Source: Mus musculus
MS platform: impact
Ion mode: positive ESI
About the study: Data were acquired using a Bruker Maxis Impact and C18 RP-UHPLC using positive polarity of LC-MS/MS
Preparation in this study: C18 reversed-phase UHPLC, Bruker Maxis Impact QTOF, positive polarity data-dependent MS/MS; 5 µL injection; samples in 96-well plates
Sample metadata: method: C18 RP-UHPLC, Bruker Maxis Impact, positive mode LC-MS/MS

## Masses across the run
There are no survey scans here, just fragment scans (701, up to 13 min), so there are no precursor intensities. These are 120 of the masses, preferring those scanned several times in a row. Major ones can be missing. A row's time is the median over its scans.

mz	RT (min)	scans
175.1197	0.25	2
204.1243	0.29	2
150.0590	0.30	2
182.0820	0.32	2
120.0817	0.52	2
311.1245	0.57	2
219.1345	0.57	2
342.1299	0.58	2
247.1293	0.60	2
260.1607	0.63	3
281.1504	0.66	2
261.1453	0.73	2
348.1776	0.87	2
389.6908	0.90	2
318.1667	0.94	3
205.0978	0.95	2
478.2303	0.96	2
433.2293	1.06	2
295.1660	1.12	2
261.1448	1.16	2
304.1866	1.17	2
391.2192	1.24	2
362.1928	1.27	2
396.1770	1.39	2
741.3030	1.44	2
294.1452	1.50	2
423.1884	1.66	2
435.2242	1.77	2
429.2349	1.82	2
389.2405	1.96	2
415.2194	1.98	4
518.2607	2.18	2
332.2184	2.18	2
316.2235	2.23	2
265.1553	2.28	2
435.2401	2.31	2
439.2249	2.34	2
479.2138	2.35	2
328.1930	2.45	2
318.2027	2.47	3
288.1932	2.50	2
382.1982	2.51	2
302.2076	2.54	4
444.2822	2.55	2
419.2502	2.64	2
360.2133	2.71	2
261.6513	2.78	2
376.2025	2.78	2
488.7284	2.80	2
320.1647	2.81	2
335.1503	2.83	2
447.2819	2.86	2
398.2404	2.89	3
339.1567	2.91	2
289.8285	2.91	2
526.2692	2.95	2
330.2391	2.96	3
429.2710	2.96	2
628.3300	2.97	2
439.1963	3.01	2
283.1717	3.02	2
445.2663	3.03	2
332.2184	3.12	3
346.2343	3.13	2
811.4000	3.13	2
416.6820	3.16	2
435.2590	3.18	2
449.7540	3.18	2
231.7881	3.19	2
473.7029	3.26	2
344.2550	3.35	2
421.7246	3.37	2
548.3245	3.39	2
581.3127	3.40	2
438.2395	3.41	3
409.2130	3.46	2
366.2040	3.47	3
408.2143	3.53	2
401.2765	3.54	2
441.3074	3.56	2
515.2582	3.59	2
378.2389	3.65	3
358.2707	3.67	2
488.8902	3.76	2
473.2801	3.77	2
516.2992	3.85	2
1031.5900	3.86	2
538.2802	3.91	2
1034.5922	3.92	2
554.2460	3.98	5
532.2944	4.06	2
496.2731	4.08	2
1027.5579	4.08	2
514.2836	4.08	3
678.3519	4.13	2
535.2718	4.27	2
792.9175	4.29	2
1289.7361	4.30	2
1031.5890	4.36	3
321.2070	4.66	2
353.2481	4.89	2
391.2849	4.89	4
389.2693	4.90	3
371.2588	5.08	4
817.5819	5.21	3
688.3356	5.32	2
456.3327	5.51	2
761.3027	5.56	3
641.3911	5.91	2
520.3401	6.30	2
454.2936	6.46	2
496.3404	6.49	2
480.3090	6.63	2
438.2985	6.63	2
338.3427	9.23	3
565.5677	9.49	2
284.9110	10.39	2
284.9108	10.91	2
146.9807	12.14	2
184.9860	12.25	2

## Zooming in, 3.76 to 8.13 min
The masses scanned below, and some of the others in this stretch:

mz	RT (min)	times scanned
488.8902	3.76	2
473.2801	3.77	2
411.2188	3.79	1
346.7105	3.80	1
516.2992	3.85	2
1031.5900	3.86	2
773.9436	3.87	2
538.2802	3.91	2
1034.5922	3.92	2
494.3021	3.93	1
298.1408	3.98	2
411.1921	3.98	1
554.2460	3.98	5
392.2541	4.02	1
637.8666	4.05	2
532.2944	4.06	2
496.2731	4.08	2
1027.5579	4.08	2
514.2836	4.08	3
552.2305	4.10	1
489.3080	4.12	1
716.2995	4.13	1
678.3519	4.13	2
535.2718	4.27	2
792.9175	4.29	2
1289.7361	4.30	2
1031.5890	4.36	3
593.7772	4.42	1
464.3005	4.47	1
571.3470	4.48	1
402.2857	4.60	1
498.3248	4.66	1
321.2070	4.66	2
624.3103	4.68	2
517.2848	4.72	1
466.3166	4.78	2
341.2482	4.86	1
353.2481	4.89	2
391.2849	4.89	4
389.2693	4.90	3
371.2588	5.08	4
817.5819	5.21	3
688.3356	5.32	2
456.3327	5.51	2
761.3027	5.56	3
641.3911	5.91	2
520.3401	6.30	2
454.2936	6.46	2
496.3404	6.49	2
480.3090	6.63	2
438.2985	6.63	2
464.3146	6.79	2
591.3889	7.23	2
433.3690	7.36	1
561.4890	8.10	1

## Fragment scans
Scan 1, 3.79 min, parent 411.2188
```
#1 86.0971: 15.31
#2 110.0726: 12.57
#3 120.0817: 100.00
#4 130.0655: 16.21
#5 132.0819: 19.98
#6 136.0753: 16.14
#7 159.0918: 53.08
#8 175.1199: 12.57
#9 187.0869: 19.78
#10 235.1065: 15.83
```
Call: By mass alone: 159.0918 C10H11N2+, 132.0819 C9H10N+, 130.0655 C9H8N+, 86.0971 C5H12N+. Commonly read as 159.0918 (tryptophan immonium), 130.0655 (indole methylene), 86.0971 (leucine or isoleucine immonium), though other structures fit.

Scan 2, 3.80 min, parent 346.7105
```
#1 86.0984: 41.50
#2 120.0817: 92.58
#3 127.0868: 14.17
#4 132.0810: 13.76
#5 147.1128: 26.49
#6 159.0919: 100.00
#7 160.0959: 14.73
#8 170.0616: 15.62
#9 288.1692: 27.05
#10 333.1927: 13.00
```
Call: By mass alone: 132.0810 C9H10N+.

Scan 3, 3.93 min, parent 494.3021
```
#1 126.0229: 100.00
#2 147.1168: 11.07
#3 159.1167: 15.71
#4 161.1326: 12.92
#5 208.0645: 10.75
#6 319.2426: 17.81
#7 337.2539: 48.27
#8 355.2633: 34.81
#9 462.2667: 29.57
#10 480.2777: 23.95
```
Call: By mass alone: 161.1326 C12H17+, 159.1167 C12H15+, 147.1168 C11H15+.

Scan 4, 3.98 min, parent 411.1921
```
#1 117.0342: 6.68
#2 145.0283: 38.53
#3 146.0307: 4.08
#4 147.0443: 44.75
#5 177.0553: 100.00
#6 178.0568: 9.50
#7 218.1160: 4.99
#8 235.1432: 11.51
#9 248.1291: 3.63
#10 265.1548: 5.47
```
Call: Likely COc1cc(C=CC(=O)NCCCCNC(=O)C=Cc2ccc(O)cc2)ccc1O (C23H26N2O5, [M+H]+). Class: Cinnamic acids and derivatives.
Possible structures for C23H26N2O5 [M+H]+ (probability): COc1cc(C=CC(=O)NCCCCNC(=O)C=Cc2ccc(O)cc2)ccc1O: 0.73; Coumaroyl feruloylputrescine, COc1cc(C=CC(=O)N(CCCCN)C(=O)C=Cc2ccc(O)cc2)ccc1O: 0.04; something else: 0.23
Peak formulas, by exact mass: 265.1548 C14H21N2O3+; 177.0553 C10H9O3+ feruloyl acylium; 147.0443 C9H7O2+ coumaroyl acylium; 145.0283 C9H5O2+; 117.0342 C8H5O+

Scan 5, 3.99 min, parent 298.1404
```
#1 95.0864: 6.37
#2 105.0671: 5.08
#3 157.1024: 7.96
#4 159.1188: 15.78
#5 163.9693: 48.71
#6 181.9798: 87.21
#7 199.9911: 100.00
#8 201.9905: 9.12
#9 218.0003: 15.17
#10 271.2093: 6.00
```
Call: By mass alone: 157.1024 C12H13+, 95.0864 C7H11+.

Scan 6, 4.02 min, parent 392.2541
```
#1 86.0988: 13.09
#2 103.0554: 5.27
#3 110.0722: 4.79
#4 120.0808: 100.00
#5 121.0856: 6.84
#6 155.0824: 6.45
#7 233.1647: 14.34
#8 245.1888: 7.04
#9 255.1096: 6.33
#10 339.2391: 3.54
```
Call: [M+H]+ of C21H33N3O4; a weak lead is Phe-Leu-Ile, CCC(C)C(NC(=O)C(CC(C)C)NC(=O)C(N)Cc1ccccc1)C(=O)O or something close to it. Class: Polypeptides.
Peak formulas, by exact mass: 233.1647 C14H21N2O+; 155.0824 C7H11N2O2+; 110.0722 C5H8N3+; 103.0554 C8H7+

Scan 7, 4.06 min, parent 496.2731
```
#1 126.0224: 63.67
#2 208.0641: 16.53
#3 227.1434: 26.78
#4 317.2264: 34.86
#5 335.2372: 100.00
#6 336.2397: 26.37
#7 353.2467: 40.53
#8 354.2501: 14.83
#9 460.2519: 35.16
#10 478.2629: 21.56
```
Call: [M+H-H2O]+ of C26H43NO7S; a weak lead is 7-oxo-taurodeoxycholate, CC(CCC(=O)NCCS(=O)(=O)O)C1CCC2C3C(=O)CC4CC(O)CCC4(C)C3CC(O)C12C or something close to it. Class: Steroids and steroid derivatives.
Possible structures (probability): 7-oxo-taurodeoxycholate, CC(CCC(=O)NCCS(=O)(=O)O)C1CCC2C3C(=O)CC4CC(O)CCC4(C)C3CC(O)C12C as [M+H-H2O]+: 0.28; CC(CCC(=O)NCCS(=O)(=O)O)C1CCC2C3=CCC4CC(O)CCC4(C)C3CC(=O)C21C as [M+H]+ (in silico): 0.09; something else: 0.63
Peak formulas, by exact mass: 478.2629 C26H40NO5S+; 460.2519 C26H38NO4S+; 335.2372 C24H31O+; 317.2264 C24H29+; 227.1434 C16H19O+; 208.0641 C7H14NO4S+; 126.0224 C2H8NO3S+

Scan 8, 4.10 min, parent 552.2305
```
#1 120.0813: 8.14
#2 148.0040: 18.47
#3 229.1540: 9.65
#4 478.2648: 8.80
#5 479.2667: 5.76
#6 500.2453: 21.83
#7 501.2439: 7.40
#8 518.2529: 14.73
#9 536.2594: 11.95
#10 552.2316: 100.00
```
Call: Tentative composition C24H34N5O10+. The call may need more than this one scan.

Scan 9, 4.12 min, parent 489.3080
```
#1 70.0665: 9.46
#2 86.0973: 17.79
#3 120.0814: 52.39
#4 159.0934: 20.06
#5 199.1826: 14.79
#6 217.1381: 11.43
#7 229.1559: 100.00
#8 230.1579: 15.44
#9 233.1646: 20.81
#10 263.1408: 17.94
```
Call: Likely formula C26H40N4O5 ([M+H]+, ion C26H41N4O5+). A better scan would help confirm this.
Peak formulas, by exact mass: 263.1408 C14H19N2O3+; 229.1559 C11H21N2O3+; 159.0934 C10H11N2+; 86.0973 C5H12N+

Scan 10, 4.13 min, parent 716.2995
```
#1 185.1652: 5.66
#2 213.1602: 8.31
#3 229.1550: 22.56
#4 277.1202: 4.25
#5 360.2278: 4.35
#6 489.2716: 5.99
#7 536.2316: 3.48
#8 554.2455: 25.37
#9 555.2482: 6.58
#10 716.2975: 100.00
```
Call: Neutral losses: C6H10O5 to 554.2455.

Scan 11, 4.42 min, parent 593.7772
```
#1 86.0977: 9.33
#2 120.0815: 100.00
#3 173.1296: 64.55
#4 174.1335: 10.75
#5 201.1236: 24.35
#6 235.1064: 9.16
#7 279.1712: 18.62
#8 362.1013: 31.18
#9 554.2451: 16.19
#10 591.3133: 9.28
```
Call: Unknown.

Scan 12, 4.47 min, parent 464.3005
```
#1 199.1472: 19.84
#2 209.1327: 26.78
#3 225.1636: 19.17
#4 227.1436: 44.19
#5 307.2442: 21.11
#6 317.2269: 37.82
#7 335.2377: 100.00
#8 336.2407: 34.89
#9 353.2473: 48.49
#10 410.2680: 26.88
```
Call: Likely formula C26H41NO6 ([M+H]+, ion C26H42NO6+). Class: Steroids and steroid derivatives. A better scan would help confirm this.
Possible structures for C26H41NO6 [M+H]+ (probability): 7-oxo-glycodeoxycholate, CC(CCC(=O)NCC(=O)O)C1CCC2C3C(=O)CC4CC(O)CCC4(C)C3CC(O)C12C: 0.44; something else: 0.56
Peak formulas, by exact mass: 410.2680 C23H38O6+•; 353.2473 C24H33O2+; 335.2377 C24H31O+; 317.2269 C24H29+; 307.2442 C23H31+; 227.1436 C16H19O+; 225.1636 C17H21+; 209.1327 C16H17+

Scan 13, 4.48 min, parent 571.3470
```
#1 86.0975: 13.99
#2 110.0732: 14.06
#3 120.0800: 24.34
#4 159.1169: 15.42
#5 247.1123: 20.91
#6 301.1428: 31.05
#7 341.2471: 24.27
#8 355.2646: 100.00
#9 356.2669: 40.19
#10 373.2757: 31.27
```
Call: By mass alone: 159.1169 C12H15+, 86.0975 C5H12N+.

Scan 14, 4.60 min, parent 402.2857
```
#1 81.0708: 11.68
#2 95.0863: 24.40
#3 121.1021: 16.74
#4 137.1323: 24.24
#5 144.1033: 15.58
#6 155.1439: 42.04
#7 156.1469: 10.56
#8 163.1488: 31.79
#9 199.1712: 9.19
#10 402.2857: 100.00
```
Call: Likely formula C21H39NO6 ([M+H]+, ion C21H40NO6+).
Peak formulas, by exact mass: 402.2857 C21H40NO6+ precursor; 199.1712 C12H23O2+; 163.1488 C12H19+; 155.1439 C10H19O+; 144.1033 C7H14NO2+; 137.1323 C10H17+; 121.1021 C9H13+; 95.0863 C7H11+; 81.0708 C6H9+

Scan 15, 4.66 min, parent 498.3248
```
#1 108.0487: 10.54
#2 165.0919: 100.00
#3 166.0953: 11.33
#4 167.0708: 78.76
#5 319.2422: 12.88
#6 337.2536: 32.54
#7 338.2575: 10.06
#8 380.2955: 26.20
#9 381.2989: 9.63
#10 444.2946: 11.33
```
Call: [M+H]+ of C27H47NO5S; best candidate, uncertain: CC(CCC(=O)NCCS(C)=O)C1CCC2C3C(O)CC4CC(O)CCC4(C)C3CC(O)C12C.
Possible structures for C27H47NO5S [M+H]+ (probability): CC(CCC(=O)NCCS(C)=O)C1CCC2C3C(O)CC4CC(O)CCC4(C)C3CC(O)C12C: 0.56; something else: 0.44
Peak formulas, by exact mass: 444.2946 C27H42NO2S+; 380.2955 C26H38NO+; 337.2536 C24H33O+; 319.2422 C24H31+; 167.0708 C9H11O3+; 165.0919 C10H13O2+; 108.0487 C3H10NOS+

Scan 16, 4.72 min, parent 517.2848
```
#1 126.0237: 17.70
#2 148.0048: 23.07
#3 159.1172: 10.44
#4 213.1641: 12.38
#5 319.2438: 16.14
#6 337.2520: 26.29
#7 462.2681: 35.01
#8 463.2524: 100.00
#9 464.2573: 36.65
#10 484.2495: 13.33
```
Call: [M+H]+ of C26H44O8S; best candidate, uncertain: CC(CCC(=O)OCCS(=O)(=O)O)C1CCC2C3C(O)CC4CC(O)CCC4(C)C3CC(O)C12C. Class: Steroids and steroid derivatives.
Possible structures for C26H44O8S [M+H]+ (probability): CC(CCC(=O)OCCS(=O)(=O)O)C1CCC2C3C(O)CC4CC(O)CCC4(C)C3CC(O)C12C: 0.61; something else: 0.39
Peak formulas, by exact mass: 484.2495 C25H40O7S+•; 463.2524 C26H39O5S+; 319.2438 C24H31+; 213.1641 C16H21+; 159.1172 C12H15+

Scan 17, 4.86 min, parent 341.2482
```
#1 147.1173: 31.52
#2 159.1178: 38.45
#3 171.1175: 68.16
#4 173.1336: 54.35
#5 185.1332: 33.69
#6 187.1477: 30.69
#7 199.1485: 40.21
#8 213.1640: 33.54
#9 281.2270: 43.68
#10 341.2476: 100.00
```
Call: Likely formula C23H36O4 ([M+H-2H2O]+, ion C23H33O2+). Class: Steroids and steroid derivatives.
Possible structures for C23H36O4 [M+H-2H2O]+ (probability): CC(CC(=O)O)C1CCC2C3C=CC4CC(O)CCC4(C)C3CC(O)C12C: 0.08; CC(CC(=O)O)C1C=CC2C3C(O)CC4CC(O)CCC4(C)C3CCC12C (in silico): 0.03; something else: 0.89
Peak formulas, by exact mass: 341.2476 C23H33O2+ precursor; 281.2270 C21H29+; 213.1640 C16H21+; 199.1485 C15H19+; 185.1332 C14H17+; 173.1336 C13H17+; 171.1175 C13H15+; 159.1178 C12H15+; 147.1173 C11H15+

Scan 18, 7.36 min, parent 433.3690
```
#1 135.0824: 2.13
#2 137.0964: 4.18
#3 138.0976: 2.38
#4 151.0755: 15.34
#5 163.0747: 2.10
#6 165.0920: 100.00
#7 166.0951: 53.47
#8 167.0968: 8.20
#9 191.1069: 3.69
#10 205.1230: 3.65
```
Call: Likely formula C28H48O3 ([M+H]+, ion C28H49O3+). Class: Prenol lipids. A better scan would help confirm this.
Possible structures for C28H48O3 [M+H]+ (probability): 13'-Hydroxy-gamma-tocopherol, Cc1c(O)cc2c(c1C)OC(C)(CCCC(C)CCCC(C)CCCC(C)CO)CC2: 0.28; Cc1cc(O)c(C)c2c1OC(C)(CCCC(C)CCCC(C)CCCC(C)CO)CC2 (in silico): 0.04; something else: 0.68
Peak formulas, by exact mass: 165.0920 C10H13O2+; 151.0755 C9H11O2+; 137.0964 C9H13O+

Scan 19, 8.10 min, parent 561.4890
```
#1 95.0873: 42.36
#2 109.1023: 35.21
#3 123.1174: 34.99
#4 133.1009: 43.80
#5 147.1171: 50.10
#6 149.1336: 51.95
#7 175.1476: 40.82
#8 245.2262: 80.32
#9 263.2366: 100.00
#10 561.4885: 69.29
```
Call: Composition C36H65O4+; not identified further. Class: Fatty Acyls.
Peak formulas, by exact mass: 561.4885 C36H65O4+ precursor; 245.2262 C18H29+; 149.1336 C11H17+; 147.1171 C11H15+; 133.1009 C10H13+; 123.1174 C9H15+; 109.1023 C8H13+

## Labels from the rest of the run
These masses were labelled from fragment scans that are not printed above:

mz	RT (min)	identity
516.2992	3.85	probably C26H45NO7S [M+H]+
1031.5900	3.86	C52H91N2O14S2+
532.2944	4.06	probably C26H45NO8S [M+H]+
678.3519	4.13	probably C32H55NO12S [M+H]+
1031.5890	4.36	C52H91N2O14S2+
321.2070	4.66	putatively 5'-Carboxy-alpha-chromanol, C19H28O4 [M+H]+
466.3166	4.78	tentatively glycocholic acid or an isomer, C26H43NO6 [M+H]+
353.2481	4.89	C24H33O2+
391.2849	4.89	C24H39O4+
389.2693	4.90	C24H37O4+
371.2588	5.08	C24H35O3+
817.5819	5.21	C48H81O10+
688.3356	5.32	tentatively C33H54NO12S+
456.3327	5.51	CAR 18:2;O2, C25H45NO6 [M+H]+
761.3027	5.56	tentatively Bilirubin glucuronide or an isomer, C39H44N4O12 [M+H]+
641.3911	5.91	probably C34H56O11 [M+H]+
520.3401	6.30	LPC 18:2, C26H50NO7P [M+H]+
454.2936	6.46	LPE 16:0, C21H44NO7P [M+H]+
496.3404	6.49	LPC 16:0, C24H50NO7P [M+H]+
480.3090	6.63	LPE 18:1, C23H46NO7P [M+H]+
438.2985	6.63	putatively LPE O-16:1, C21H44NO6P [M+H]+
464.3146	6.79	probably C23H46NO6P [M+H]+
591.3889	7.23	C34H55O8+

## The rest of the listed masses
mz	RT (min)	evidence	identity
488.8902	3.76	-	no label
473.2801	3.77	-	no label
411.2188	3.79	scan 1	no label
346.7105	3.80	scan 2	no label
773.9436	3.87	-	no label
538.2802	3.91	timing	probably [M+Na]+ of the molecule that gives 516.2992 (C26H45NO7S)
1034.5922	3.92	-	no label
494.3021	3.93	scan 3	no label
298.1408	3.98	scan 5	no label
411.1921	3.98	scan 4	likely COc1cc(C=CC(=O)NCCCCNC(=O)C=Cc2ccc(O)cc2)ccc1O, C23H26N2O5 [M+H]+
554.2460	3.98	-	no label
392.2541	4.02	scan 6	tentatively Phe-Leu-Ile or an isomer, C21H33N3O4 [M+H]+
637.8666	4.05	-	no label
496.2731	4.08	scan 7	tentatively 7-oxo-taurodeoxycholate or an isomer, C26H43NO7S [M+H-H2O]+
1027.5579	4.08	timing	probably [2M+H]+ of the molecule that gives 496.2731 (tentatively 7-oxo-taurodeoxycholate or an isomer)
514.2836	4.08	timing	probably [M+H]+ of the molecule that gives 496.2731 (tentatively 7-oxo-taurodeoxycholate or an isomer)
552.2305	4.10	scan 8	tentatively C24H34N5O10+
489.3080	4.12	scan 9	probably C26H40N4O5 [M+H]+
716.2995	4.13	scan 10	no label
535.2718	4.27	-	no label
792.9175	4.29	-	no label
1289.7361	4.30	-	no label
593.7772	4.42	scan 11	no label
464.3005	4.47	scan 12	probably C26H41NO6 [M+H]+
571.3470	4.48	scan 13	no label
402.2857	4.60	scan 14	probably C21H39NO6 [M+H]+
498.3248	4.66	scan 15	tentatively CC(CCC(=O)NCCS(C)=O)C1CCC2C3C(O)CC4CC(O)CCC4(C)C3CC(O)C12C, C27H47NO5S [M+H]+
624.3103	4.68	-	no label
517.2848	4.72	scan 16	tentatively CC(CCC(=O)OCCS(=O)(=O)O)C1CCC2C3C(O)CC4CC(O)CCC4(C)C3CC(O)C12C, C26H44O8S [M+H]+
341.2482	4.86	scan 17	probably C23H36O4 [M+H-2H2O]+
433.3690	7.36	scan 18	probably C28H48O3 [M+H]+
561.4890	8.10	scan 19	C36H65O4+

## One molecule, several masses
- At 3.85 min, 2 masses probably come from one molecule, C26H45NO7S: 516.2992 [M+H]+ and 538.2802 [M+Na]+.
- At 4.08 min, 3 masses probably come from one molecule, tentatively 7-oxo-taurodeoxycholate or an isomer (C26H43NO7S): 496.2731 [M+H-H2O]+, 514.2836 [M+H]+ and 1027.5579 [2M+H]+.